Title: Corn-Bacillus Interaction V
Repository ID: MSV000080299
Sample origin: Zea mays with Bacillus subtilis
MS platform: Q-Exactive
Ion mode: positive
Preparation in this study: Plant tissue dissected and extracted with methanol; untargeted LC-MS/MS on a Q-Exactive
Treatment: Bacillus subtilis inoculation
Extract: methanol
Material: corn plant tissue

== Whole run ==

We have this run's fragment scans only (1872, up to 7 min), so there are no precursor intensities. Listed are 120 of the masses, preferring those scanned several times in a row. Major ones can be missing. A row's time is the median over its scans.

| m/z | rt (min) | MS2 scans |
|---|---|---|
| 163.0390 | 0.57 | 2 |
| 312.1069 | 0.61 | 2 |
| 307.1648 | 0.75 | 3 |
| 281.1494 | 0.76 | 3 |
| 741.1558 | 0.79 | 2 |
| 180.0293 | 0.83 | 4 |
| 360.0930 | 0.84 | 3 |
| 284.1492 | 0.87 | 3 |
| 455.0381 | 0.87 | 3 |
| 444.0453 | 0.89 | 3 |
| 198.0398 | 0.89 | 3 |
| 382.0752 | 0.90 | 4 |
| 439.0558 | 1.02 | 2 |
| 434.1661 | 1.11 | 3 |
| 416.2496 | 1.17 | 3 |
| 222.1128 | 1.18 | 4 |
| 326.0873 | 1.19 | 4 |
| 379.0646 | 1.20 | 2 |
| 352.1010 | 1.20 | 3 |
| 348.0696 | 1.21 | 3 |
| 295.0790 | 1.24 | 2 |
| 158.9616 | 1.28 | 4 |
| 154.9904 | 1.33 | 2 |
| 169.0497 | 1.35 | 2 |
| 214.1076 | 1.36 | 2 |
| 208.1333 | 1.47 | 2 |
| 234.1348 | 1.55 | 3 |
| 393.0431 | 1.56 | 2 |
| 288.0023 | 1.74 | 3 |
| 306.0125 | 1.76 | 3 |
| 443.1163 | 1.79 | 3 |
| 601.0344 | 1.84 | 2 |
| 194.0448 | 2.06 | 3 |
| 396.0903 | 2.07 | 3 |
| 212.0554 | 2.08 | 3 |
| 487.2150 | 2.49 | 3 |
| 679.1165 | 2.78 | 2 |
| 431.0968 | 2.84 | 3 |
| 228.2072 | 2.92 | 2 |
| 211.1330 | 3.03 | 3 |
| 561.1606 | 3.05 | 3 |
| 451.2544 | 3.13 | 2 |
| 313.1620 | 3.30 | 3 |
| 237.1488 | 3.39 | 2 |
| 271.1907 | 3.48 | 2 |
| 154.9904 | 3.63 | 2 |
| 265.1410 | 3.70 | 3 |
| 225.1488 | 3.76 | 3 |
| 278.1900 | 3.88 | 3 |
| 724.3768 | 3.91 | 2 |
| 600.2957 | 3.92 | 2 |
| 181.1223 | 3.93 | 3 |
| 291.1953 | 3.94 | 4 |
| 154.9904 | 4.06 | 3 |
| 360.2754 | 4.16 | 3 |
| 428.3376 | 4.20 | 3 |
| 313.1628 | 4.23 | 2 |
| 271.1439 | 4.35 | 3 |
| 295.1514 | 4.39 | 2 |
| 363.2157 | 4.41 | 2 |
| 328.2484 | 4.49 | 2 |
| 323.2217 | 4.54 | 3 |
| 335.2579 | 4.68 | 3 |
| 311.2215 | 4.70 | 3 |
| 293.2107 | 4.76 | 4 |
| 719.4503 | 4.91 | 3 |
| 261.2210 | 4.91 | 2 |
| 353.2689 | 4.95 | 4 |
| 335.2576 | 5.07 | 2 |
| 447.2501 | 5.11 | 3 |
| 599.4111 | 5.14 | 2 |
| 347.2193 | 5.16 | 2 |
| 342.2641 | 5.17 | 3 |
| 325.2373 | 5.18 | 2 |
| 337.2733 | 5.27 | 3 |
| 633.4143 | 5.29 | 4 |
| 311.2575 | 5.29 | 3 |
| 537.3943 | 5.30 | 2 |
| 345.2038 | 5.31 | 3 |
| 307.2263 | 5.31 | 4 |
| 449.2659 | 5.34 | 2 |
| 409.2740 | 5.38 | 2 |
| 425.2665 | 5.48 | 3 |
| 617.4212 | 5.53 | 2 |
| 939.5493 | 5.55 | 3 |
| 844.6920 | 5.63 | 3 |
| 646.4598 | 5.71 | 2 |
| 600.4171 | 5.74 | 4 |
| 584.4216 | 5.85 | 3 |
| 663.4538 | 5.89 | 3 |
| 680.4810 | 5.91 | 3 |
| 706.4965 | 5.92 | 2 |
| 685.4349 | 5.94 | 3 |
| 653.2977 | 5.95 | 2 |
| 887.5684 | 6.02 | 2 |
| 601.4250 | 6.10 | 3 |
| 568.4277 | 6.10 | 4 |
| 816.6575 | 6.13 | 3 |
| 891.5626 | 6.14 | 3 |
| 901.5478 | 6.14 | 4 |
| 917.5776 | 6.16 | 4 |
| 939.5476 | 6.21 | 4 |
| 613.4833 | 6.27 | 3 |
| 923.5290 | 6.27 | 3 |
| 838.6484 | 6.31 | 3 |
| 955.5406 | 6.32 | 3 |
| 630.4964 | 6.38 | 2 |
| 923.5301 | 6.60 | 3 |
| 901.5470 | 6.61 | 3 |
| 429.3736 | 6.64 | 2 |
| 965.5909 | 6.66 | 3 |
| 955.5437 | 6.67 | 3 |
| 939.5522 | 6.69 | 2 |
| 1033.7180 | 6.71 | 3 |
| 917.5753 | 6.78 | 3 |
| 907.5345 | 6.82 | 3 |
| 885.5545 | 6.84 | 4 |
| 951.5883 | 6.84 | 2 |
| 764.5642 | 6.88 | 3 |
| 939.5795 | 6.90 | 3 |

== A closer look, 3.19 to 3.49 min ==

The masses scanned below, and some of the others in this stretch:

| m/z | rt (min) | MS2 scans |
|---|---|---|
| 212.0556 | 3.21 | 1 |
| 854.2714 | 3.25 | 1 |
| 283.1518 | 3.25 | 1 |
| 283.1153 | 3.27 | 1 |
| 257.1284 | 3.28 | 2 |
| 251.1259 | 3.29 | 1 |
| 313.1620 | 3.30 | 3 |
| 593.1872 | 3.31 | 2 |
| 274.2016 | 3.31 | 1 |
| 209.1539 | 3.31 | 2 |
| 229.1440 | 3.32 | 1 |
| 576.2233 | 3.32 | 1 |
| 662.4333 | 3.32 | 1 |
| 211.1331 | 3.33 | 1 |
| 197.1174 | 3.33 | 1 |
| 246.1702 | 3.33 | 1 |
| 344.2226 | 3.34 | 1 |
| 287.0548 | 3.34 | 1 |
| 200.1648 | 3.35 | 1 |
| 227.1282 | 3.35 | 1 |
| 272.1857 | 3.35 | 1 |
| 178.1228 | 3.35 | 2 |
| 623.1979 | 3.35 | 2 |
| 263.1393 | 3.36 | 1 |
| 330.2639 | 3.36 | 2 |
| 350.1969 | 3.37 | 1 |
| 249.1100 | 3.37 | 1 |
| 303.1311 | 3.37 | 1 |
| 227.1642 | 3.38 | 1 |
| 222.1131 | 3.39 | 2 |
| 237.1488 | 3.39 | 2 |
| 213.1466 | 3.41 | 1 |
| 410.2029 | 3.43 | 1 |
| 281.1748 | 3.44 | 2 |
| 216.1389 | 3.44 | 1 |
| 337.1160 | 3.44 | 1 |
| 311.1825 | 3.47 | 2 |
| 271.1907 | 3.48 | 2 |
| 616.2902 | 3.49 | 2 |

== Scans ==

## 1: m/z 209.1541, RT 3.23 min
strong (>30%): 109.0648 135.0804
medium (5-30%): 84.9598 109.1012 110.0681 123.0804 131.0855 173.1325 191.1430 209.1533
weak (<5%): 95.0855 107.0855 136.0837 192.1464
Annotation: Ion C13H21O2+, likely [M+H]+ of C13H20O2; structure open. Confidence 0.85.
Annotated peaks:
95.0855 C7H11+
107.0855 C8H11+
109.0648 C7H9O+
109.1012 C8H13+
123.0804 C8H11O+ (loss of C5H10O)
131.0855 C10H11+
135.0804 C9H11O+ (loss of C4H10O)
173.1325 C13H17+ (loss of 2 H2O)
191.1430 C13H19O+ (loss of H2O)
209.1533 C13H21O2+ precursor

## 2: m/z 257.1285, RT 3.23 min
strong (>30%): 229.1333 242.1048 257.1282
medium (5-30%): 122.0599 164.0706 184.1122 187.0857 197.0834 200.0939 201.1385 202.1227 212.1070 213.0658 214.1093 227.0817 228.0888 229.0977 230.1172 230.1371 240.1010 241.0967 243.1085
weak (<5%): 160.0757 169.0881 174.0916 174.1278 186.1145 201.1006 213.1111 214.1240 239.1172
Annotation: Ion formula C15H17N2O2+; adduct and structure open. Confidence 1.00.
Annotated peaks:
122.0599 C7H8NO+
160.0757 C10H10NO+ (loss of C5H7NO)
164.0706 C9H10NO2+ (loss of C6H7N)
174.0916 C11H12NO+ (loss of C4H5NO)
174.1278 C12H16N+ (loss of C3HNO2)
184.1122 C13H14N+ (loss of C2H3NO2)
187.0857 C11H11N2O+ (loss of C4H6O)
200.0939 C12H12N2O+•
201.1385 C13H17N2+ (loss of C2O2)
202.1227 C13H16NO+ (loss of C2HNO)
212.1070 C14H14NO+ (loss of CH3NO)
213.0658 C12H9N2O2+ (loss of C3H8)
227.0817 C13H11N2O2+ (loss of C2H6)
228.0888 C13H12N2O2+•
229.0977 C13H13N2O2+ (loss of C2H4)
229.1333 C14H17N2O+ (loss of CO)
230.1172 C14H16NO2+ (loss of HCN)
239.1172 C15H15N2O+ (loss of H2O)
240.1010 C15H14NO2+ (loss of NH3)
241.0967 C14H13N2O2+ (loss of CH4)
242.1048 C14H14N2O2+•
257.1282 C15H17N2O2+ precursor

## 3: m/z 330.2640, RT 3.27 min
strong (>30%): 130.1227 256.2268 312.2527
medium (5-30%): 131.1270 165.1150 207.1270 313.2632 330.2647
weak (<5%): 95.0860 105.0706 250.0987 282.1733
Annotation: Ion formula C18H36NO4+; adduct and structure open. Confidence 0.99.
Annotated peaks:
95.0860 C7H11+
105.0706 C8H9+
130.1227 C7H16NO+
256.2268 C15H30NO2+ (loss of C3H6O2)
312.2527 C18H34NO3+ (loss of H2O)
330.2647 C18H36NO4+ precursor

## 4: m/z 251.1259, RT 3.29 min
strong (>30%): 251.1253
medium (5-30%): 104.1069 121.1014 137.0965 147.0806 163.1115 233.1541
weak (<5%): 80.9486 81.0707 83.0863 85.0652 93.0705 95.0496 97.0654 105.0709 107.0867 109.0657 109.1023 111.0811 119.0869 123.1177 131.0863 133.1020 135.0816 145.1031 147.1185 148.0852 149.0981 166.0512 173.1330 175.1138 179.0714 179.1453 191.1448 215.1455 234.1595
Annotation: Ion formula C12H20NaO4+; adduct and structure open. Another ion of the same compound would help confirm this.

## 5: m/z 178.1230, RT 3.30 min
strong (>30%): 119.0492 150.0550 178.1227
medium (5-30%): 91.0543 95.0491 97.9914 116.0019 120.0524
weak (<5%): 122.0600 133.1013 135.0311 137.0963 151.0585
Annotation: Ion formula C11H16NO+; adduct and structure open. Confidence 0.96.
Annotated peaks:
91.0543 C7H7+ (loss of C4H9NO)
95.0491 C6H7O+ (loss of C5H9N)
119.0492 C8H7O+ (loss of C3H9N)
122.0600 C7H8NO+ (loss of C4H8)
133.1013 C10H13+ (loss of CH3NO)
137.0963 C9H13O+ (loss of C2H3N)
178.1227 C11H16NO+ precursor

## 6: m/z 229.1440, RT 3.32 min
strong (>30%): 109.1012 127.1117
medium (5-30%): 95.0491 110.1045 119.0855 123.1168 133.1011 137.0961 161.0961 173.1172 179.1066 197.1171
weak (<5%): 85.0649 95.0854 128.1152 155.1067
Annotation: Ion C12H21O4+, likely [M+H]+ of C12H20O4; structure open. Confidence 0.98. Likely class: Keto acids and derivatives.
Annotated peaks:
85.0649 C5H9O+
95.0491 C6H7O+
95.0854 C7H11+
109.1012 C8H13+
119.0855 C9H11+
123.1168 C9H15+
127.1117 C8H15O+
133.1011 C10H13+
137.0961 C9H13O+ (loss of C3H8O3)
155.1067 C9H15O2+ (loss of C3H6O2)
161.0961 C11H13O+
173.1172 C9H17O3+ (loss of C3H4O)
179.1066 C11H15O2+
197.1171 C11H17O3+ (loss of CH4O)

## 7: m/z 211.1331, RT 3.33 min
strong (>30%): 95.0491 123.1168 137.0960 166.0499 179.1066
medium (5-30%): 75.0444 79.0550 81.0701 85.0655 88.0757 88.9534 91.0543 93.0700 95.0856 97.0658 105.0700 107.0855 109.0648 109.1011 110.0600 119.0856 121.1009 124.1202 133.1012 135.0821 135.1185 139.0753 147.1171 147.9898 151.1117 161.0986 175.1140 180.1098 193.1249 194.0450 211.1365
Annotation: Ion formula C12H19O3+; adduct and structure open. Confidence 0.99.
Annotated peaks:
75.0444 C3H7O2+
79.0550 C6H7+
81.0701 C6H9+
85.0655 C5H9O+
91.0543 C7H7+
93.0700 C7H9+
95.0491 C6H7O+
95.0856 C7H11+
97.0658 C6H9O+
105.0700 C8H9+
107.0855 C8H11+
109.0648 C7H9O+
109.1011 C8H13+
119.0856 C9H11+ (loss of C3H8O3)
121.1009 C9H13+ (loss of C3H6O3)
123.1168 C9H15+ (loss of C3H4O3)
133.1012 C10H13+ (loss of C2H6O3)
137.0960 C9H13O+ (loss of C3H6O2)
139.0753 C8H11O2+ (loss of C4H8O)
147.1171 C11H15+ (loss of CH2O2 + H2O)
151.1117 C10H15O+ (loss of C2H4O2)
179.1066 C11H15O2+ (loss of CH4O)

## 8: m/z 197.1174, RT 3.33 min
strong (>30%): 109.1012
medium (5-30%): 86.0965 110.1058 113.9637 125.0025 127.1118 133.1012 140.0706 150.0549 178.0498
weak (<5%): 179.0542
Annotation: Ion formula C11H17O3+; adduct and structure open. Confidence 0.98.
Annotated peaks:
109.1012 C8H13+ (loss of C3H4O3)
127.1118 C8H15O+ (loss of C3H2O2)
133.1012 C10H13+ (loss of CH2O2 + H2O)

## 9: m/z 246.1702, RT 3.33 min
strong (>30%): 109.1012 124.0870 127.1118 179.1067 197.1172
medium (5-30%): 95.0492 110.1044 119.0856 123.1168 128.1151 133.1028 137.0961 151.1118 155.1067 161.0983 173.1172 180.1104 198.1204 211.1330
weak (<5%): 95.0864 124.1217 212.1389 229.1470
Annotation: Appears at about the same time as scan 6, and the two masses fit one molecule, C12H20O4, as [M+H]+ there and [M+NH4]+ here. So this ion is probably C12H24NO4+.
Annotated peaks:
95.0492 C6H7O+
95.0864 C7H11+
109.1012 C8H13+
119.0856 C9H11+
123.1168 C9H15+
127.1118 C8H15O+
137.0961 C9H13O+
151.1118 C10H15O+
155.1067 C9H15O2+ (loss of C3H9NO2)
173.1172 C9H17O3+ (loss of C3H7NO)
179.1067 C11H15O2+
197.1172 C11H17O3+
211.1330 C12H19O3+ (loss of H2O + NH3)

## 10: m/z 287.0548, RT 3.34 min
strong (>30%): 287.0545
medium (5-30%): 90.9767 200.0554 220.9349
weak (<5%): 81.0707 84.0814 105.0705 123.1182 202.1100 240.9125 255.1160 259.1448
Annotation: Fragments with one fitting formula: 105.0705 C8H9+, 84.0814 C5H10N+, 81.0707 C6H9+. No confident formula. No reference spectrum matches.

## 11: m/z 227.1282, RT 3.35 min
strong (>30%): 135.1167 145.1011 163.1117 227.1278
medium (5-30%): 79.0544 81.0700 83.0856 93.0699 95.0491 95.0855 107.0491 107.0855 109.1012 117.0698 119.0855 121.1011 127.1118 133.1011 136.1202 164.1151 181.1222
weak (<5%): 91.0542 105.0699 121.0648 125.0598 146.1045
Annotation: Ion formula C12H19O4+; adduct and structure open. Confidence 1.00.
Annotated peaks:
79.0544 C6H7+
81.0700 C6H9+
83.0856 C6H11+
91.0542 C7H7+
93.0699 C7H9+
95.0491 C6H7O+
95.0855 C7H11+
105.0699 C8H9+
107.0491 C7H7O+
107.0855 C8H11+
109.1012 C8H13+
117.0698 C9H9+
119.0855 C9H11+
121.0648 C8H9O+
121.1011 C9H13+
125.0598 C7H9O2+
127.1118 C8H15O+
133.1011 C10H13+ (loss of C2H6O4)
135.1167 C10H15+ (loss of C2H4O4)
145.1011 C11H13+
163.1117 C11H15O+ (loss of CH2O2 + H2O)
181.1222 C11H17O2+ (loss of CH2O2)
227.1278 C12H19O4+ precursor

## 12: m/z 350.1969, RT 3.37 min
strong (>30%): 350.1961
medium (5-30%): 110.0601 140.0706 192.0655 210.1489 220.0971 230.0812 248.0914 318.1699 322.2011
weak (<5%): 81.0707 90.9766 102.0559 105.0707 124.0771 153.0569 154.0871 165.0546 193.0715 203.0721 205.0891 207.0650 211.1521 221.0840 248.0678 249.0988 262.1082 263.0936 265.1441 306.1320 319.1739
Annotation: Neutral losses: CO to 322.2011, CH4O to 318.1699. Candidate ion formulas, none certain: C19H28NO5+ 0.62. Assuming C19H28NO5+: peaks explained: 322.2011 C18H28NO4+, 318.1699 C18H24NO4+, 306.1320 C16H20NO5+, 265.1441 C15H21O4+, 262.1082 C14H16NO4+, 248.0914 C13H14NO4+, 220.0971 C12H14NO3+, 210.1489 C12H20NO2+, 207.0650 C11H11O4+, 192.0655 C10H10NO3+, 165.0546 C9H9O3+, 154.0871 C8H12NO2+, 140.0706 C7H10NO2+, 110.0601 C6H8NO+, 105.0707 C8H9+, 102.0559 C4H8NO2+, 81.0707 C6H9+. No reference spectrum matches.

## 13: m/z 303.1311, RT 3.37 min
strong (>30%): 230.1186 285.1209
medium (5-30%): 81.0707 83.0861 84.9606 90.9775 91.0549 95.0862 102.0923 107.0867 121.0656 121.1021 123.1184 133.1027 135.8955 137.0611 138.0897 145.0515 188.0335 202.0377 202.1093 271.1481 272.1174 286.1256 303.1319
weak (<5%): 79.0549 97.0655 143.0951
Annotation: Ion C14H20N2NaO4+, likely [M+Na]+ of C14H20N2O4; structure open. Another ion of the same compound would help confirm this. Confidence 0.76.
Annotated peaks:
79.0549 C6H7+
81.0707 C6H9+
83.0861 C6H11+
91.0549 C7H7+
95.0862 C7H11+
97.0655 C6H9O+
102.0923 C5H12NO+
121.0656 C8H9O+
121.1021 C9H13+
138.0897 C6H13NNaO+
230.1186 C14H16NO2+
285.1209 C14H18N2NaO3+ (loss of H2O)
303.1319 C14H20N2NaO4+ precursor

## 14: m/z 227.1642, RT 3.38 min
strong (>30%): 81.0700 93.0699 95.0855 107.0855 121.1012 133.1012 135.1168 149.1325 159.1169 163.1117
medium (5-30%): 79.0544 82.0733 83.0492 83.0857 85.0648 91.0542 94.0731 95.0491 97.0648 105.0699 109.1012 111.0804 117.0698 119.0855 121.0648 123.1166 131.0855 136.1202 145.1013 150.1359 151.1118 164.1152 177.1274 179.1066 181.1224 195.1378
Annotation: Ion C13H23O3+, likely [M+H]+ of C13H22O3; structure open. Confidence 0.92.
Annotated peaks:
79.0544 C6H7+
81.0700 C6H9+
83.0492 C5H7O+
83.0857 C6H11+
85.0648 C5H9O+
91.0542 C7H7+
93.0699 C7H9+
95.0491 C6H7O+
95.0855 C7H11+
97.0648 C6H9O+
105.0699 C8H9+
107.0855 C8H11+
109.1012 C8H13+
111.0804 C7H11O+
117.0698 C9H9+
119.0855 C9H11+
121.0648 C8H9O+
121.1012 C9H13+
123.1166 C9H15+
131.0855 C10H11+
133.1012 C10H13+
135.1168 C10H15+ (loss of C3H8O3)
145.1013 C11H13+
149.1325 C11H17+ (loss of C2H6O3)
151.1118 C10H15O+ (loss of C3H8O2)
159.1169 C12H15+
163.1117 C11H15O+
177.1274 C12H17O+
179.1066 C11H15O2+
181.1224 C11H17O2+ (loss of C2H6O)
195.1378 C12H19O2+ (loss of CH4O)

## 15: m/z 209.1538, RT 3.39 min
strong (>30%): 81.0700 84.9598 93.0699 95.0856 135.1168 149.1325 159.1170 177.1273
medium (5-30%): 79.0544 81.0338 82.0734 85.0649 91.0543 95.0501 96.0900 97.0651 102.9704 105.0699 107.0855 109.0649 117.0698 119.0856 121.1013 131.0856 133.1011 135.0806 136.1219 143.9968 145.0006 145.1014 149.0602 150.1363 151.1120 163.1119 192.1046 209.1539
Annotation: Comes out with scan 14, and the two masses fit one molecule, C13H22O3, as [M+H]+ there and [M+H-H2O]+ here. So this ion is probably C13H21O2+.
Annotated peaks:
79.0544 C6H7+
81.0338 C5H5O+
81.0700 C6H9+
85.0649 C5H9O+
91.0543 C7H7+
93.0699 C7H9+
95.0501 C6H7O+
95.0856 C7H11+
97.0651 C6H9O+
105.0699 C8H9+
107.0855 C8H11+
109.0649 C7H9O+
119.0856 C9H11+ (loss of C4H10O2)
121.1013 C9H13+ (loss of C4H8O2)
131.0856 C10H11+
133.1011 C10H13+ (loss of C3H8O2)
135.0806 C9H11O+ (loss of C4H10O)
135.1168 C10H15+ (loss of C3H6O2)
145.1014 C11H13+
149.1325 C11H17+ (loss of C2H4O2)
151.1120 C10H15O+ (loss of C3H6O)
159.1170 C12H15+
163.1119 C11H15O+ (loss of C2H6O)
177.1273 C12H17O+ (loss of CH4O)
209.1539 C13H21O2+ precursor

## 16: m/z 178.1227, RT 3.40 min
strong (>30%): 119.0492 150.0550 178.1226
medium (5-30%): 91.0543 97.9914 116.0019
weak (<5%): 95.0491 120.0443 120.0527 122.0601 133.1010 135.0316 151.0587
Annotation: Ion formula C11H16NO+; adduct and structure open. Confidence 0.96.
Annotated peaks:
91.0543 C7H7+ (loss of C4H9NO)
95.0491 C6H7O+ (loss of C5H9N)
119.0492 C8H7O+ (loss of C3H9N)
120.0443 C7H6NO+ (loss of C4H10)
122.0601 C7H8NO+ (loss of C4H8)
133.1010 C10H13+ (loss of CH3NO)
178.1226 C11H16NO+ precursor

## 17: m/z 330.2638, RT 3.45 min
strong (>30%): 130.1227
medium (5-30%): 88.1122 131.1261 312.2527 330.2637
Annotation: Tentative composition C18H36NO4+. Confidence 0.60.
Annotated peaks:
88.1122 C5H14N+
130.1227 C7H16NO+
312.2527 C18H34NO3+ (loss of H2O)
330.2637 C18H36NO4+ precursor

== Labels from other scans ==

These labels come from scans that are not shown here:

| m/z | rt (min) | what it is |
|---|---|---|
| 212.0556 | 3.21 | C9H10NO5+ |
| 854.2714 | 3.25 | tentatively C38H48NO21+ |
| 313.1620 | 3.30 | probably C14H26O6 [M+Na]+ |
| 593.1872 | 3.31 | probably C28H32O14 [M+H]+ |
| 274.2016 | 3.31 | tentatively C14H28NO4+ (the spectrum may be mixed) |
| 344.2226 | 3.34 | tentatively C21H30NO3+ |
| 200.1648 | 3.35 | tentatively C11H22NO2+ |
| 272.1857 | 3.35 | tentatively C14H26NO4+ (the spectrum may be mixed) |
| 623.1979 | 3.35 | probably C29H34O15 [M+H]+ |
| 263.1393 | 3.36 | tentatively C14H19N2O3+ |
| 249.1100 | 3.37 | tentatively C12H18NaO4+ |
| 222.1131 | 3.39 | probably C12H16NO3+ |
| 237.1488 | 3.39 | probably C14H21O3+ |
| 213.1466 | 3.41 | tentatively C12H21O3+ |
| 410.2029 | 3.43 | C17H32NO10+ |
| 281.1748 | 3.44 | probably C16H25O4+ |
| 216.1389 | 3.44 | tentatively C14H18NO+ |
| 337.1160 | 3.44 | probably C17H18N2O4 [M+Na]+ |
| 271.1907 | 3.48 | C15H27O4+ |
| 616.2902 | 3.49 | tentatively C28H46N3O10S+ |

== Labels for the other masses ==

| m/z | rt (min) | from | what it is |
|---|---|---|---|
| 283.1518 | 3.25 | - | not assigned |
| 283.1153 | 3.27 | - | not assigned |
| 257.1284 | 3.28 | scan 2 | C15H17N2O2+ |
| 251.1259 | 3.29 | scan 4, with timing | probably [M+Na]+ of the molecule that gives 229.1440 (C12H20O4) |
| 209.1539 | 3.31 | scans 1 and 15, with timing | probably [M+H-H2O]+ of the molecule that gives 227.1642 (C13H22O3) |
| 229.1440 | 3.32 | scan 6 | probably C12H20O4 [M+H]+ |
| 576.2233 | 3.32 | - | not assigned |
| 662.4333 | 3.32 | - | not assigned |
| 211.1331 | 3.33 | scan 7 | C12H19O3+ |
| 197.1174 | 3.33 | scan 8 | C11H17O3+ |
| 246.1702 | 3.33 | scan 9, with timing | probably [M+NH4]+ of the molecule that gives 229.1440 (C12H20O4) |
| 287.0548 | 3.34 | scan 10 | not assigned |
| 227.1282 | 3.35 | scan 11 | C12H19O4+ |
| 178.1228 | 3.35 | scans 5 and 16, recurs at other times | C11H16NO+ (perhaps background, or a peak's tail) |
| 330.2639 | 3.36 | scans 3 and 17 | C18H36NO4+ |
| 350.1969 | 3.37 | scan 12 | not assigned |
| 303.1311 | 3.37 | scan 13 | probably C14H20N2O4 [M+Na]+ |
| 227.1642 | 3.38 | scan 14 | probably C13H22O3 [M+H]+ |
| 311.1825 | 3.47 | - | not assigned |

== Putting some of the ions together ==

- At 3.32 min, 3 masses probably come from one molecule, C12H20O4: 229.1440 [M+H]+, 251.1259 [M+Na]+ and 246.1702 [M+NH4]+.
- At 3.38 min, 2 masses probably come from one molecule, C13H22O3: 227.1642 [M+H]+ and 209.1539 [M+H-H2O]+.